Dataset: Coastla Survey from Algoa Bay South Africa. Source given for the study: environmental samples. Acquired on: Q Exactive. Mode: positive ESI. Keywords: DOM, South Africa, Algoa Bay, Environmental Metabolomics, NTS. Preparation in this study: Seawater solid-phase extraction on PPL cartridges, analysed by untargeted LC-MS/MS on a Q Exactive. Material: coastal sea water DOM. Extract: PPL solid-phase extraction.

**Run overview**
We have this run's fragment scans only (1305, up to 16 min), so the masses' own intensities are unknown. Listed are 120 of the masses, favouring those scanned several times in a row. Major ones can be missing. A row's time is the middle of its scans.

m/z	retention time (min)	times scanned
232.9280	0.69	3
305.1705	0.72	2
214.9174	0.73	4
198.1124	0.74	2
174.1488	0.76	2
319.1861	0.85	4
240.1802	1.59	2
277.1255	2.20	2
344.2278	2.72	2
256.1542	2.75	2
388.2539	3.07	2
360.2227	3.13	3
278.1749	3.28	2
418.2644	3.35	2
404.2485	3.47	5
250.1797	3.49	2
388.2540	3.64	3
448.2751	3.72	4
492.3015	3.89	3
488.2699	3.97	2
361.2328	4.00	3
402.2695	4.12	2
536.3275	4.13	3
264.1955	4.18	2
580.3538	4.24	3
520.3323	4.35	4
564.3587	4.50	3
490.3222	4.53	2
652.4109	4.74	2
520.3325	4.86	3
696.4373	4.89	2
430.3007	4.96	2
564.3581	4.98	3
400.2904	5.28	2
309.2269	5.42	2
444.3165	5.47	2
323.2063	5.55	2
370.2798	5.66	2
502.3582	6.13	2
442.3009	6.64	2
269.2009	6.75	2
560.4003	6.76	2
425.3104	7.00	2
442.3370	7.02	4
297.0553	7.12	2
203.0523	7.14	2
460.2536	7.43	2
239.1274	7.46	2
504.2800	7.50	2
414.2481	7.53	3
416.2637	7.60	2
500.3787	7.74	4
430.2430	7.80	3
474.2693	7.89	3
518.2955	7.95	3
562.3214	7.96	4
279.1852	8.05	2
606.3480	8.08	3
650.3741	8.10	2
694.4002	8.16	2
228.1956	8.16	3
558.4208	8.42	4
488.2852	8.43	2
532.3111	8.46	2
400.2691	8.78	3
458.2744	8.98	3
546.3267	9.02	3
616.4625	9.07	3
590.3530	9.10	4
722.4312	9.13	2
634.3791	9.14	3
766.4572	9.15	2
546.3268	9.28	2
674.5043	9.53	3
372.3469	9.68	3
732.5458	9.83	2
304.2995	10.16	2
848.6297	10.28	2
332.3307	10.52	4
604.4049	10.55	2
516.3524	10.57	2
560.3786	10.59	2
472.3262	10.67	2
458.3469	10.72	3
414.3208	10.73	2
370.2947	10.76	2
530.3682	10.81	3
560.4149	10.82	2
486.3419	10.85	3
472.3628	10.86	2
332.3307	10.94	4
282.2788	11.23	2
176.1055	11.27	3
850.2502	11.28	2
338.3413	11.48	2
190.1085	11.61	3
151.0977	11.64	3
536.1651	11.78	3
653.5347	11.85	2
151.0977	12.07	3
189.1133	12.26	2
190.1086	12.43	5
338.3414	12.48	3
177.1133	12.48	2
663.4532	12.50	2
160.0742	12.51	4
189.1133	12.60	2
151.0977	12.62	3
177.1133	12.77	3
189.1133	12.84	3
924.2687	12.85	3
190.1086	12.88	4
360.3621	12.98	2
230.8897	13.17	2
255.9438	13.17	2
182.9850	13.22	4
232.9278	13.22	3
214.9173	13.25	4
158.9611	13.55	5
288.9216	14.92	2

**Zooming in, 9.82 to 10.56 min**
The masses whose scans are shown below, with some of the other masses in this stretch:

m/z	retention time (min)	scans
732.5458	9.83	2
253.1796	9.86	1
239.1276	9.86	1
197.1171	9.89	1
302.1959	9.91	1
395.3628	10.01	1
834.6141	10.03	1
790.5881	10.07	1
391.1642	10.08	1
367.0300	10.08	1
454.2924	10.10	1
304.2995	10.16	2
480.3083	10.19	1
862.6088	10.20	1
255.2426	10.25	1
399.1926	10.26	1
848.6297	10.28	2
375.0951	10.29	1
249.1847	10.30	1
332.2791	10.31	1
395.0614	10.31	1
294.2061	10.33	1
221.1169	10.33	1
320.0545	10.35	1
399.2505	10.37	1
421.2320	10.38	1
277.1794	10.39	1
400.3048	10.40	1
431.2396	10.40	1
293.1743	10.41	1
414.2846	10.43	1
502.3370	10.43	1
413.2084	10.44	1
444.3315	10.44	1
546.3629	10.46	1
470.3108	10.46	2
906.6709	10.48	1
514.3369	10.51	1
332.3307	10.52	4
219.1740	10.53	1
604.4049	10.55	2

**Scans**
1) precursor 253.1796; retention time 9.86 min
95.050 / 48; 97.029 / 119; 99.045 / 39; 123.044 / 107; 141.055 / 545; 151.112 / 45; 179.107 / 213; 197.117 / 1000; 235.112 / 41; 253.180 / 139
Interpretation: The ion is C15H25O3+. Confidence 1.00.
Peak formulas, by exact mass:
  253.180 = precursor
  197.117 = C11H17O3+ (C4H8 lost)
  179.107 = C11H15O2+ (C4H10O lost)
  151.112 = C10H15O+ (C5H10O2 lost)
  141.055 = C7H9O3+ (C8H16 lost)
  123.044 = C7H7O2+ (C8H18O lost)
  97.029 = C5H5O2+ (C10H20O lost)
  95.050 = C6H7O+ (C9H18O2 lost)

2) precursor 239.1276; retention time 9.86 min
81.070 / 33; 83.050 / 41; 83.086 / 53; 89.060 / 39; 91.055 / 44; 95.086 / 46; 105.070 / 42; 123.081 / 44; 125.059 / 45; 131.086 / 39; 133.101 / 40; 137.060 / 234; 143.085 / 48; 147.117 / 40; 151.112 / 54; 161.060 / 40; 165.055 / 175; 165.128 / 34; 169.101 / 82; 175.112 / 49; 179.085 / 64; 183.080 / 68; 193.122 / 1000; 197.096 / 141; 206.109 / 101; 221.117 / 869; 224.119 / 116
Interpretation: C13H19O4+; most likely C13H18O4 as [M+H]+. No structure assigned. Confidence 0.94.
Peak formulas, by exact mass:
  221.117 = C13H17O3+ (H2O lost)
  193.122 = C12H17O2+ (CH2O2 lost)
  175.112 = C12H15O+ (CH2O2 + H2O lost)
  165.055 = C9H9O3+ (C4H10O lost)
  151.112 = C10H15O+ (C3H4O3 lost)
  147.117 = C11H15+ (C2H4O4 lost)
  143.085 = C11H11+
  137.060 = C8H9O2+ (C5H10O2 lost)
  125.059 = C7H9O2+ (C6H10O2 lost)
  123.081 = C8H11O+ (C5H8O3 lost)
  105.070 = C8H9+ (C5H10O4 lost)
  95.086 = C7H11+ (C6H8O4 lost)
  91.055 = C7H7+ (C6H12O4 lost)
  83.086 = C6H11+ (C7H8O4 lost)
  83.050 = C5H7O+ (C8H12O3 lost)

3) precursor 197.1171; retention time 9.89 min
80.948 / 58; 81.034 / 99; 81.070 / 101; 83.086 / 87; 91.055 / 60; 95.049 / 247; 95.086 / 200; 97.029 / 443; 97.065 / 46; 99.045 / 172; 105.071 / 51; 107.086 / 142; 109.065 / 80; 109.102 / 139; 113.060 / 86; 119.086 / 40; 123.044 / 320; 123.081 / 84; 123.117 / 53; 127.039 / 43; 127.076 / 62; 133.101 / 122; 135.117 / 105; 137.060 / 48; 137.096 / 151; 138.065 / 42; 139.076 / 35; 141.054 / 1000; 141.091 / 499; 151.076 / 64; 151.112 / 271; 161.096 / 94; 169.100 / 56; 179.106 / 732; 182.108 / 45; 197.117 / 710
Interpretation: The ion is C11H17O3+. Confidence 1.00.
Peak formulas, by exact mass:
  197.117 = precursor
  179.106 = C11H15O2+ (H2O lost)
  161.096 = C11H13O+ (2 H2O lost)
  151.112 = C10H15O+ (CH2O2 lost)
  151.076 = C9H11O2+ (C2H6O lost)
  141.091 = C8H13O2+ (C3H4O lost)
  141.054 = C7H9O3+ (C4H8 lost)
  137.096 = C9H13O+ (C2H4O2 lost)
  137.060 = C8H9O2+ (C3H8O lost)
  135.117 = C10H15+ (CH2O3 lost)
  127.076 = C7H11O2+ (C4H6O lost)
  127.039 = C6H7O3+ (C5H10 lost)
  123.117 = C9H15+ (C2H2O3 lost)
  123.081 = C8H11O+ (C3H6O2 lost)
  123.044 = C7H7O2+ (C4H10O lost)
  113.060 = C6H9O2+ (C5H8O lost)
  109.102 = C8H13+ (C3H4O3 lost)
  109.065 = C7H9O+ (C4H8O2 lost)
  107.086 = C8H11+ (C3H6O3 lost)
  105.071 = C8H9+ (C3H8O3 lost)
  99.045 = C5H7O2+ (C6H10O lost)
  97.065 = C6H9O+ (C5H8O2 lost)
  97.029 = C5H5O2+ (C6H12O lost)
  95.086 = C7H11+ (C4H6O3 lost)
  95.049 = C6H7O+ (C5H10O2 lost)
  91.055 = C7H7+ (C4H10O3 lost)
  83.086 = C6H11+ (C5H6O3 lost)
  81.070 = C6H9+ (C5H8O3 lost)
  81.034 = C5H5O+ (C6H12O2 lost)

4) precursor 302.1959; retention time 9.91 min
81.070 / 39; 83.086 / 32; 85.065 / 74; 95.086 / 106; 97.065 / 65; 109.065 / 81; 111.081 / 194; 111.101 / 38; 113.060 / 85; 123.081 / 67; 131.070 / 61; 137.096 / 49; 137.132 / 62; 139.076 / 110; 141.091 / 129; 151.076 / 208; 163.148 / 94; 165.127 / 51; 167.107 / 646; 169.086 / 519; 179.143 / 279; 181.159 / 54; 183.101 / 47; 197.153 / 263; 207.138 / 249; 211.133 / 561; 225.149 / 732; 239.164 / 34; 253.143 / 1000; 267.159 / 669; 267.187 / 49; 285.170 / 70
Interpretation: C15H28NO5+; most likely C15H24O5 as [M+NH4]+. No structure assigned. Confidence 1.00.
Peak formulas, by exact mass:
  285.170 = C15H25O5+ (NH3 lost)
  267.159 = C15H23O4+ (H2O + NH3 lost)
  253.143 = C14H21O4+
  225.149 = C13H21O3+ (C2H7NO2 lost)
  211.133 = C12H19O3+ (C3H9NO2 lost)
  207.138 = C13H19O2+
  197.153 = C12H21O2+ (C3H7NO3 lost)
  183.101 = C10H15O3+ (C5H13NO2 lost)
  181.159 = C12H21O+ (C3H7NO4 lost)
  179.143 = C12H19O+ (C3H9NO4 lost)
  169.086 = C9H13O3+ (C6H15NO2 lost)
  167.107 = C10H15O2+ (C5H13NO3 lost)
  165.127 = C11H17O+ (C4H11NO4 lost)
  163.148 = C12H19+ (C3H9NO5 lost)
  151.076 = C9H11O2+
  141.091 = C8H13O2+ (C7H15NO3 lost)
  139.076 = C8H11O2+ (C7H17NO3 lost)
  137.132 = C10H17+ (C5H11NO5 lost)
  137.096 = C9H13O+ (C6H15NO4 lost)
  131.070 = C6H11O3+ (C9H17NO2 lost)
  123.081 = C8H11O+ (C7H17NO4 lost)
  113.060 = C6H9O2+ (C9H19NO3 lost)
  111.081 = C7H11O+ (C8H17NO4 lost)
  109.065 = C7H9O+ (C8H19NO4 lost)
  97.065 = C6H9O+
  95.086 = C7H11+
  85.065 = C5H9O+

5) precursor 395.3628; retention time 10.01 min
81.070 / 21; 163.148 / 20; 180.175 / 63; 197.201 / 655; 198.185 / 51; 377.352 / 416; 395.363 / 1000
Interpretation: Best ion formula, uncertain: C24H47N2O2+. Confidence 0.78.
Peak formulas, by exact mass:
  395.363 = precursor
  377.352 = C24H45N2O+ (H2O lost)
  198.185 = C12H24NO+ (C12H23NO lost)
  197.201 = C12H25N2+ (C12H22O2 lost)
  180.175 = C12H22N+

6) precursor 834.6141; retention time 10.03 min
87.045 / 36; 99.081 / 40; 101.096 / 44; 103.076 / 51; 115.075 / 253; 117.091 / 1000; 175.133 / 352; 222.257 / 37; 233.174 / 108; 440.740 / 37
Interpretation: Best ion formula, uncertain: C41H88NO15+. Confidence 0.54.
Chance of each structure for C41H84O15 [M+NH4]+:
  CCOCC(O)COC(C)COC(C)COC(C)COC(C)COC(C)COC(C)COC(C)COC(C)COC(C)COC(C)COC(C)COC(C)CO 9%
  CC(O)COC(C)COC(C)COC(C)COC(C)COC(C)COC(C)COC(C)COC(C)COC(C)COC(C)COC(C)COC(C)COCCO (in silico) 9%
  something else 82%
Peak formulas, by exact mass:
  175.133 = C9H19O3+
  117.091 = C6H13O2+
  115.075 = C6H11O2+
  103.076 = C5H11O2+
  101.096 = C6H13O+

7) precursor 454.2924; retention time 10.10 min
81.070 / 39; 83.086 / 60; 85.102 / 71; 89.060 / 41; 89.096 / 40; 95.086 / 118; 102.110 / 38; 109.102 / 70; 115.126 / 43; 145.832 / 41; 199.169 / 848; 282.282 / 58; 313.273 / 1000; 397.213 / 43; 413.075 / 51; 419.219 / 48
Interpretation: [M+H]+ of LPE 16:0, C21H44NO7P (rule-based lipid annotation). The spectrum gives chain length, not branching or attachment site.
Peak formulas, by exact mass:
  199.169 = C12H23O2+
  109.102 = C8H13+
  95.086 = C7H11+
  89.060 = C4H9O2+
  85.102 = C6H13+
  83.086 = C6H11+

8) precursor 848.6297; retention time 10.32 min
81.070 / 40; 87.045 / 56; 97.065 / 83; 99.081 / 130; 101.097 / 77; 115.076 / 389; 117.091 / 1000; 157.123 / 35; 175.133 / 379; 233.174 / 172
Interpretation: Likely CC(O)COC(C)COC(C)COC(C)COC(C)COC(C)COC(C)COC(C)COC(C)COC(C)COC(C)COC(C)COC(C)COC(C)CO (C42H86O15, [M+NH4]+). Confidence 0.78.
Chance of each structure for C42H86O15 [M+NH4]+:
  CC(O)COC(C)COC(C)COC(C)COC(C)COC(C)COC(C)COC(C)COC(C)COC(C)COC(C)COC(C)COC(C)COC(C)CO 78%
  something else 22%
Peak formulas, by exact mass:
  233.174 = C12H25O4+
  175.133 = C9H19O3+
  117.091 = C6H13O2+
  115.076 = C6H11O2+
  101.097 = C6H13O+
  99.081 = C6H11O+
  97.065 = C6H9O+
  87.045 = C4H7O2+

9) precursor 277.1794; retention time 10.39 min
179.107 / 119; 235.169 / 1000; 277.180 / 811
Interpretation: C17H25O3+; most likely C17H24O3 as [M+H]+. No structure assigned. Confidence 0.73.
Chance of each structure for C17H24O3 [M+H]+:
  (3,6-ditert-butyl-2-formylphenyl) acetate, CC(=O)Oc1c(C(C)(C)C)ccc(C(C)(C)C)c1C=O 9%
  (2,6-ditert-butyl-4-formylphenyl) acetate, CC(=O)Oc1c(C(C)(C)C)cc(C=O)cc1C(C)(C)C 4%
  CC(=O)OC=C1C=C(C(C)(C)C)C(=O)C(C(C)(C)C)=C1 3%
  something else 84%
Peak formulas, by exact mass:
  277.180 = precursor
  235.169 = C15H23O2+ (C2H2O lost)
  179.107 = C11H15O2+ (C6H10O lost)

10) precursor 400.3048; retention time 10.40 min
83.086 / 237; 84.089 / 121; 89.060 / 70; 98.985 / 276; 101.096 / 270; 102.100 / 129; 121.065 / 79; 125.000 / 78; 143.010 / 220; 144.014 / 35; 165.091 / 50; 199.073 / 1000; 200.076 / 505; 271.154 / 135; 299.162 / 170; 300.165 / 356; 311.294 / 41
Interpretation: C22H42NO5+; most likely C22H38O5 as [M+NH4]+. No structure assigned. Much of the strong signal is not assigned to this ion.

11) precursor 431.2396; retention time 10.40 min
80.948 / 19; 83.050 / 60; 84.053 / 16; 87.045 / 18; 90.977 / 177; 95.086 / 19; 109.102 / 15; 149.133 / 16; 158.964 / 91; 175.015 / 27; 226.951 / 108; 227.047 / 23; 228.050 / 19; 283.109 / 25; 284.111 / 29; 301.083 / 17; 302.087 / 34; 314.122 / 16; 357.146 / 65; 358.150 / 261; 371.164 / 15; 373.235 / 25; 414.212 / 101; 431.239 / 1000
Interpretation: The ion is C23H36NaO6+. This ion alone may not settle the call.

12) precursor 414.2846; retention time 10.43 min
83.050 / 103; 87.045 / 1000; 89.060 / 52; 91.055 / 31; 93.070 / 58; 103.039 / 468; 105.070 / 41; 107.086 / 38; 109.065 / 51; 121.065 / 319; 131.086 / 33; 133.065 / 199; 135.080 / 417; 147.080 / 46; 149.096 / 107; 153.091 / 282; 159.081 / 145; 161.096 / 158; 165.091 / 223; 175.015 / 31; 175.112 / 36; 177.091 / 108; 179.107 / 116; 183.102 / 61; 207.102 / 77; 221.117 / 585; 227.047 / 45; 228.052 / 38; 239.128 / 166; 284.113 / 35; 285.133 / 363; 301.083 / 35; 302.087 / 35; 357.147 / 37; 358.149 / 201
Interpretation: C22H40NO6+; most likely C22H36O6 as [M+NH4]+. No structure assigned. Confidence 0.87.
Chance of each structure for C22H36O6 [M+NH4]+:
  CC(C)(C)CC(C)(C)c1ccc(OCCOCCOCCOCC(=O)O)cc1 (in silico) 11%
  2-[2-[2-[2-(4-octylphenoxy)ethoxy]ethoxy]ethoxy]acetic acid, CCCCCCCCc1ccc(OCCOCCOCCOCC(=O)O)cc1 8%
  CCCCCC(C)(C)c1ccc(OCCOCCOCCOCC(=O)O)cc1 5%
  something else 76%
Peak formulas, by exact mass:
  285.133 = C14H21O6+ (C8H19N lost)
  239.128 = C13H19O4+ (C9H21NO2 lost)
  221.117 = C13H17O3+
  207.102 = C12H15O3+
  183.102 = C10H15O3+
  179.107 = C11H15O2+
  177.091 = C11H13O2+
  165.091 = C10H13O2+
  161.096 = C11H13O+
  159.081 = C11H11O+
  153.091 = C9H13O2+
  149.096 = C10H13O+
  147.080 = C10H11O+
  135.080 = C9H11O+
  133.065 = C9H9O+
  121.065 = C8H9O+
  109.065 = C7H9O+
  105.070 = C8H9+
  103.039 = C4H7O3+
  93.070 = C7H9+
  87.045 = C4H7O2+
  83.050 = C5H7O+

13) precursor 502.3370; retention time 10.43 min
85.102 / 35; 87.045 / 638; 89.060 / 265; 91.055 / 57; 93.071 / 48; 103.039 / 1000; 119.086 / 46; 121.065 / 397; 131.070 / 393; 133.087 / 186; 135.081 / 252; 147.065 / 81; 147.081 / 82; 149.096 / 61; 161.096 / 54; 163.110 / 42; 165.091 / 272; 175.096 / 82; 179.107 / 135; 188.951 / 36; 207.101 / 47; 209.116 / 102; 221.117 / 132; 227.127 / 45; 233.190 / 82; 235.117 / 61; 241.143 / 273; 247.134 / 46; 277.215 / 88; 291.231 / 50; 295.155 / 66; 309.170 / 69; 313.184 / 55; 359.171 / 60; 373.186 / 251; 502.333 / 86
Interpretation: Tentatively CC(C)(C)CC(C)(C)c1ccc(OCCOCCOCCOCCOCCOCC(=O)O)cc1 (C26H44O8, [M+NH4]+). Confidence 0.58.
Chance of each structure for C26H44O8 [M+NH4]+:
  CC(C)(C)CC(C)(C)c1ccc(OCCOCCOCCOCCOCCOCC(=O)O)cc1 58%
  CCCCCCCCc1ccc(OCCOCCOCCOCCOCCOCC(=O)O)cc1 12%
  CCCCCC(C)(C)c1ccc(OCCOCCOCCOCCOCCOCC(=O)O)cc1 3%
  something else 27%
Peak formulas, by exact mass:
  502.333 = precursor
  373.186 = C18H29O8+ (C8H19N lost)
  359.171 = C17H27O8+ (C9H21N lost)
  247.134 = C15H19O3+
  241.143 = C13H21O4+
  233.190 = C16H25O+
  179.107 = C11H15O2+
  175.096 = C8H15O4+
  165.091 = C10H13O2+
  161.096 = C11H13O+
  149.096 = C10H13O+
  147.081 = C10H11O+
  147.065 = C6H11O4+
  135.081 = C9H11O+
  131.070 = C6H11O3+
  121.065 = C8H9O+
  119.086 = C9H11+
  103.039 = C4H7O3+
  93.071 = C7H9+
  91.055 = C7H7+
  89.060 = C4H9O2+
  87.045 = C4H7O2+

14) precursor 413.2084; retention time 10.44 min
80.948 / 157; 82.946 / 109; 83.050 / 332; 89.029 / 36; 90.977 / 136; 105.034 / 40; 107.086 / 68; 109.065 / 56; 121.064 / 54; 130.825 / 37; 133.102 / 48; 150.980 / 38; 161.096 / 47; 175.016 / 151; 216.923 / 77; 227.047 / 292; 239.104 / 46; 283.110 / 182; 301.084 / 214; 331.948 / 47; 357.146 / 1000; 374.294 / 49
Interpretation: Best ion formula, uncertain: C21H34O6P+. Confidence 0.53.
Peak formulas, by exact mass:
  357.146 = C17H26O6P+ (C4H8 lost)
  301.084 = C13H18O6P+ (C8H16 lost)
  283.110 = C14H20O4P+ (C7H14O2 lost)
  239.104 = C9H20O5P+ (C12H14O lost)
  227.047 = C10H12O4P+ (C11H22O2 lost)
  175.016 = C6H8O4P+
  121.064 = C8H9O+
  109.065 = C7H9O+
  107.086 = C8H11+
  83.050 = C5H7O+

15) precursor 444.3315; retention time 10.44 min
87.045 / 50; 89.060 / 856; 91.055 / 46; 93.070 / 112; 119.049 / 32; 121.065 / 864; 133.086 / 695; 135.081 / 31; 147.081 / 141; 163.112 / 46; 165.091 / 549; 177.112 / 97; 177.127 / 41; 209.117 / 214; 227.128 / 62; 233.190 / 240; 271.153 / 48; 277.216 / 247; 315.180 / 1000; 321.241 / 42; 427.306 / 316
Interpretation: Likely CC(C)(C)CC(C)(C)c1ccc(OCCOCCOCCOCCOCCO)cc1 (C24H42O6, [M+NH4]+). Confidence 0.76.
Chance of each structure for C24H42O6 [M+NH4]+:
  CC(C)(C)CC(C)(C)c1ccc(OCCOCCOCCOCCOCCO)cc1 76%
  something else 24%
Peak formulas, by exact mass:
  427.306 = C24H43O6+ (NH3 lost)
  315.180 = C16H27O6+ (*c1ccc(OCCOCCOCCOCCOCCO)cc1)
  233.190 = C16H25O+ (*CCOc1ccc(C(C)(C)CC(C)(C)C)cc1)
  227.128 = C12H19O4+
  209.117 = C12H17O3+
  165.091 = C10H13O2+
  163.112 = C11H15O+
  147.081 = C10H11O+
  121.065 = C8H9O+
  93.070 = C7H9+
  91.055 = C7H7+
  87.045 = C4H7O2+

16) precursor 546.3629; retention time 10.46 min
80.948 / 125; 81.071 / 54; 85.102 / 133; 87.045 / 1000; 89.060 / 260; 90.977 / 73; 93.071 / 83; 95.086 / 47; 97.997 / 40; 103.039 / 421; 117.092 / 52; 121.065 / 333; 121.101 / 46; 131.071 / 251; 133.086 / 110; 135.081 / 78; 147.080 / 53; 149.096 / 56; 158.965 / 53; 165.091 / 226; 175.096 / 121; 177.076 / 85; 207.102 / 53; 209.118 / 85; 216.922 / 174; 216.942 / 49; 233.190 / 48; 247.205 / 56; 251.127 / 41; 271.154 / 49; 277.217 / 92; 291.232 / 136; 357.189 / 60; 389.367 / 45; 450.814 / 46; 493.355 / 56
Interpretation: Best ion formula, uncertain: C28H52NO9+. Confidence 0.83.
Peak formulas, by exact mass:
  291.232 = C19H31O2+
  277.217 = C18H29O2+
  271.154 = C14H23O5+
  233.190 = C16H25O+
  209.118 = C12H17O3+
  207.102 = C12H15O3+
  177.076 = C7H13O5+
  175.096 = C8H15O4+
  165.091 = C10H13O2+
  149.096 = C10H13O+
  135.081 = C9H11O+
  131.071 = C6H11O3+
  121.101 = C9H13+
  121.065 = C8H9O+
  117.092 = C6H13O2+
  103.039 = C4H7O3+
  95.086 = C7H11+
  93.071 = C7H9+
  89.060 = C4H9O2+
  87.045 = C4H7O2+
  85.102 = C6H13+
  81.071 = C6H9+

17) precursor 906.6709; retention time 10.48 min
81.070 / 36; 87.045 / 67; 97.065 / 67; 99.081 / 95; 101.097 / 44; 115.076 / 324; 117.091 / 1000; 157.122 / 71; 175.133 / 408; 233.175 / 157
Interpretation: Likely CC(O)COC(C)COC(C)COC(C)COC(C)COC(C)COC(C)COC(C)COC(C)COC(C)COC(C)COC(C)COC(C)COC(C)COC(C)CO (C45H92O16, [M+NH4]+). Confidence 0.77.
Chance of each structure for C45H92O16 [M+NH4]+:
  CC(O)COC(C)COC(C)COC(C)COC(C)COC(C)COC(C)COC(C)COC(C)COC(C)COC(C)COC(C)COC(C)COC(C)COC(C)CO 77%
  something else 23%
Peak formulas, by exact mass:
  233.175 = C12H25O4+
  175.133 = C9H19O3+
  157.122 = C9H17O2+
  117.091 = C6H13O2+
  115.076 = C6H11O2+
  101.097 = C6H13O+
  99.081 = C6H11O+
  97.065 = C6H9O+
  87.045 = C4H7O2+

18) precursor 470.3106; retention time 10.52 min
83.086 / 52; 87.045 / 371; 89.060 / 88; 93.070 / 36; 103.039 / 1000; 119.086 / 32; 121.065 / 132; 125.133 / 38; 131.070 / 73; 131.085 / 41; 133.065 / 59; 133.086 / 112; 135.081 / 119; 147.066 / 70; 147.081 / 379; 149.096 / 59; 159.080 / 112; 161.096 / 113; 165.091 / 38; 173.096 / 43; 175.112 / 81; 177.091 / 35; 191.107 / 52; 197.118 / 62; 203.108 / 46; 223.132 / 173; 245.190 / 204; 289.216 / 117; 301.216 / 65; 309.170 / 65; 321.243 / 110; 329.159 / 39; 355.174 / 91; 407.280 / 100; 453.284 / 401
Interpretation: C25H44NO7+; most likely C25H40O7 as [M+NH4]+. No structure assigned. Confidence 0.83.
Peak formulas, by exact mass:
  407.280 = C24H39O5+ (CH5NO2 lost)
  321.243 = C20H33O3+ (C5H11NO4 lost)
  309.170 = C17H25O5+ (C8H19NO2 lost)
  245.190 = C17H25O+
  203.108 = C13H15O2+
  197.118 = C11H17O3+
  191.107 = C12H15O2+
  175.112 = C12H15O+
  173.096 = C12H13O+
  161.096 = C11H13O+
  159.080 = C11H11O+
  149.096 = C10H13O+
  147.081 = C10H11O+
  147.066 = C6H11O4+
  135.081 = C9H11O+
  133.065 = C9H9O+
  131.085 = C10H11+
  131.070 = C6H11O3+
  121.065 = C8H9O+
  103.039 = C4H7O3+
  87.045 = C4H7O2+
  83.086 = C6H11+

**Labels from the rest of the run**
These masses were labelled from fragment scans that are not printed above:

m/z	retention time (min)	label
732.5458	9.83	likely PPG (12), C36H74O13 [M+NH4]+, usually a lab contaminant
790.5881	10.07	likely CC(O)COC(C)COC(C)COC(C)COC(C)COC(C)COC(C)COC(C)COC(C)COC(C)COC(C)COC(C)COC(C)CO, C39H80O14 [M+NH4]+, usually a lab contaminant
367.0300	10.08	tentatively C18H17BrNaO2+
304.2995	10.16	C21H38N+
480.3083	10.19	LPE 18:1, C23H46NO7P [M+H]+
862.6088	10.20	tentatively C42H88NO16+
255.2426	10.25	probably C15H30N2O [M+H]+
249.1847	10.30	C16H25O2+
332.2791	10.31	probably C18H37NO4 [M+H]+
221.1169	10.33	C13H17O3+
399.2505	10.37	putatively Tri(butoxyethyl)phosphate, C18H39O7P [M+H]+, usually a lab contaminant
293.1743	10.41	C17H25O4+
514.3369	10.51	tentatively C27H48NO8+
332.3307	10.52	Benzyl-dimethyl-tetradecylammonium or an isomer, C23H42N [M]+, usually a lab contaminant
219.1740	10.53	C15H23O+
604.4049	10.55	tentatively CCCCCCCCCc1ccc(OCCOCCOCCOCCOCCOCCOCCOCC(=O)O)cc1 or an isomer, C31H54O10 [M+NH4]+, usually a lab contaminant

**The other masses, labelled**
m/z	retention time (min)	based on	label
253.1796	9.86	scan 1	C15H25O3+
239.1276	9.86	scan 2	probably C13H18O4 [M+H]+
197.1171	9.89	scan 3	C11H17O3+
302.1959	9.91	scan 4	probably C15H24O5 [M+NH4]+
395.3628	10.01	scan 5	tentatively C24H47N2O2+
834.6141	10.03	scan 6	tentatively C41H88NO15+
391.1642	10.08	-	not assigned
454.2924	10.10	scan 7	LPE 16:0, C21H44NO7P [M+H]+
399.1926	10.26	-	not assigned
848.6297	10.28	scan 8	likely CC(O)COC(C)COC(C)COC(C)COC(C)COC(C)COC(C)COC(C)COC(C)COC(C)COC(C)COC(C)COC(C)COC(C)CO, C42H86O15 [M+NH4]+, usually a lab contaminant
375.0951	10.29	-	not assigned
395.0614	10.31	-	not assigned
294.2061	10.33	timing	probably [M+NH4]+ of the molecule that gives 277.1794 (C17H24O3)
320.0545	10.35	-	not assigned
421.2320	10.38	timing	probably [M+Na]+ of the molecule that gives 399.2505 (putatively Tri(butoxyethyl)phosphate), usually a lab contaminant
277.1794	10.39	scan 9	probably C17H24O3 [M+H]+
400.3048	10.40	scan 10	probably C22H38O5 [M+NH4]+ (the spectrum may be mixed)
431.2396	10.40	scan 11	probably C23H36NaO6+
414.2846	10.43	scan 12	probably C22H36O6 [M+NH4]+
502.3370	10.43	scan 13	tentatively CC(C)(C)CC(C)(C)c1ccc(OCCOCCOCCOCCOCCOCC(=O)O)cc1, C26H44O8 [M+NH4]+, usually a lab contaminant
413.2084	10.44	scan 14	tentatively C21H34O6P+
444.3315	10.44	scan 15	likely CC(C)(C)CC(C)(C)c1ccc(OCCOCCOCCOCCOCCO)cc1, C24H42O6 [M+NH4]+, usually a lab contaminant
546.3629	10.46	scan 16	tentatively C28H52NO9+
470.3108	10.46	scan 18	probably C25H40O7 [M+NH4]+
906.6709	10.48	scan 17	likely CC(O)COC(C)COC(C)COC(C)COC(C)COC(C)COC(C)COC(C)COC(C)COC(C)COC(C)COC(C)COC(C)COC(C)COC(C)CO, C45H92O16 [M+NH4]+, usually a lab contaminant

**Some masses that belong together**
- At 10.37 min, 2 masses probably come from one molecule, putatively Tri(butoxyethyl)phosphate (C18H39O7P), usually a lab contaminant: 399.2505 [M+H]+ and 421.2320 [M+Na]+.
- At 10.39 min, 2 masses probably come from one molecule, C17H24O3: 277.1794 [M+H]+ and 294.2061 [M+NH4]+.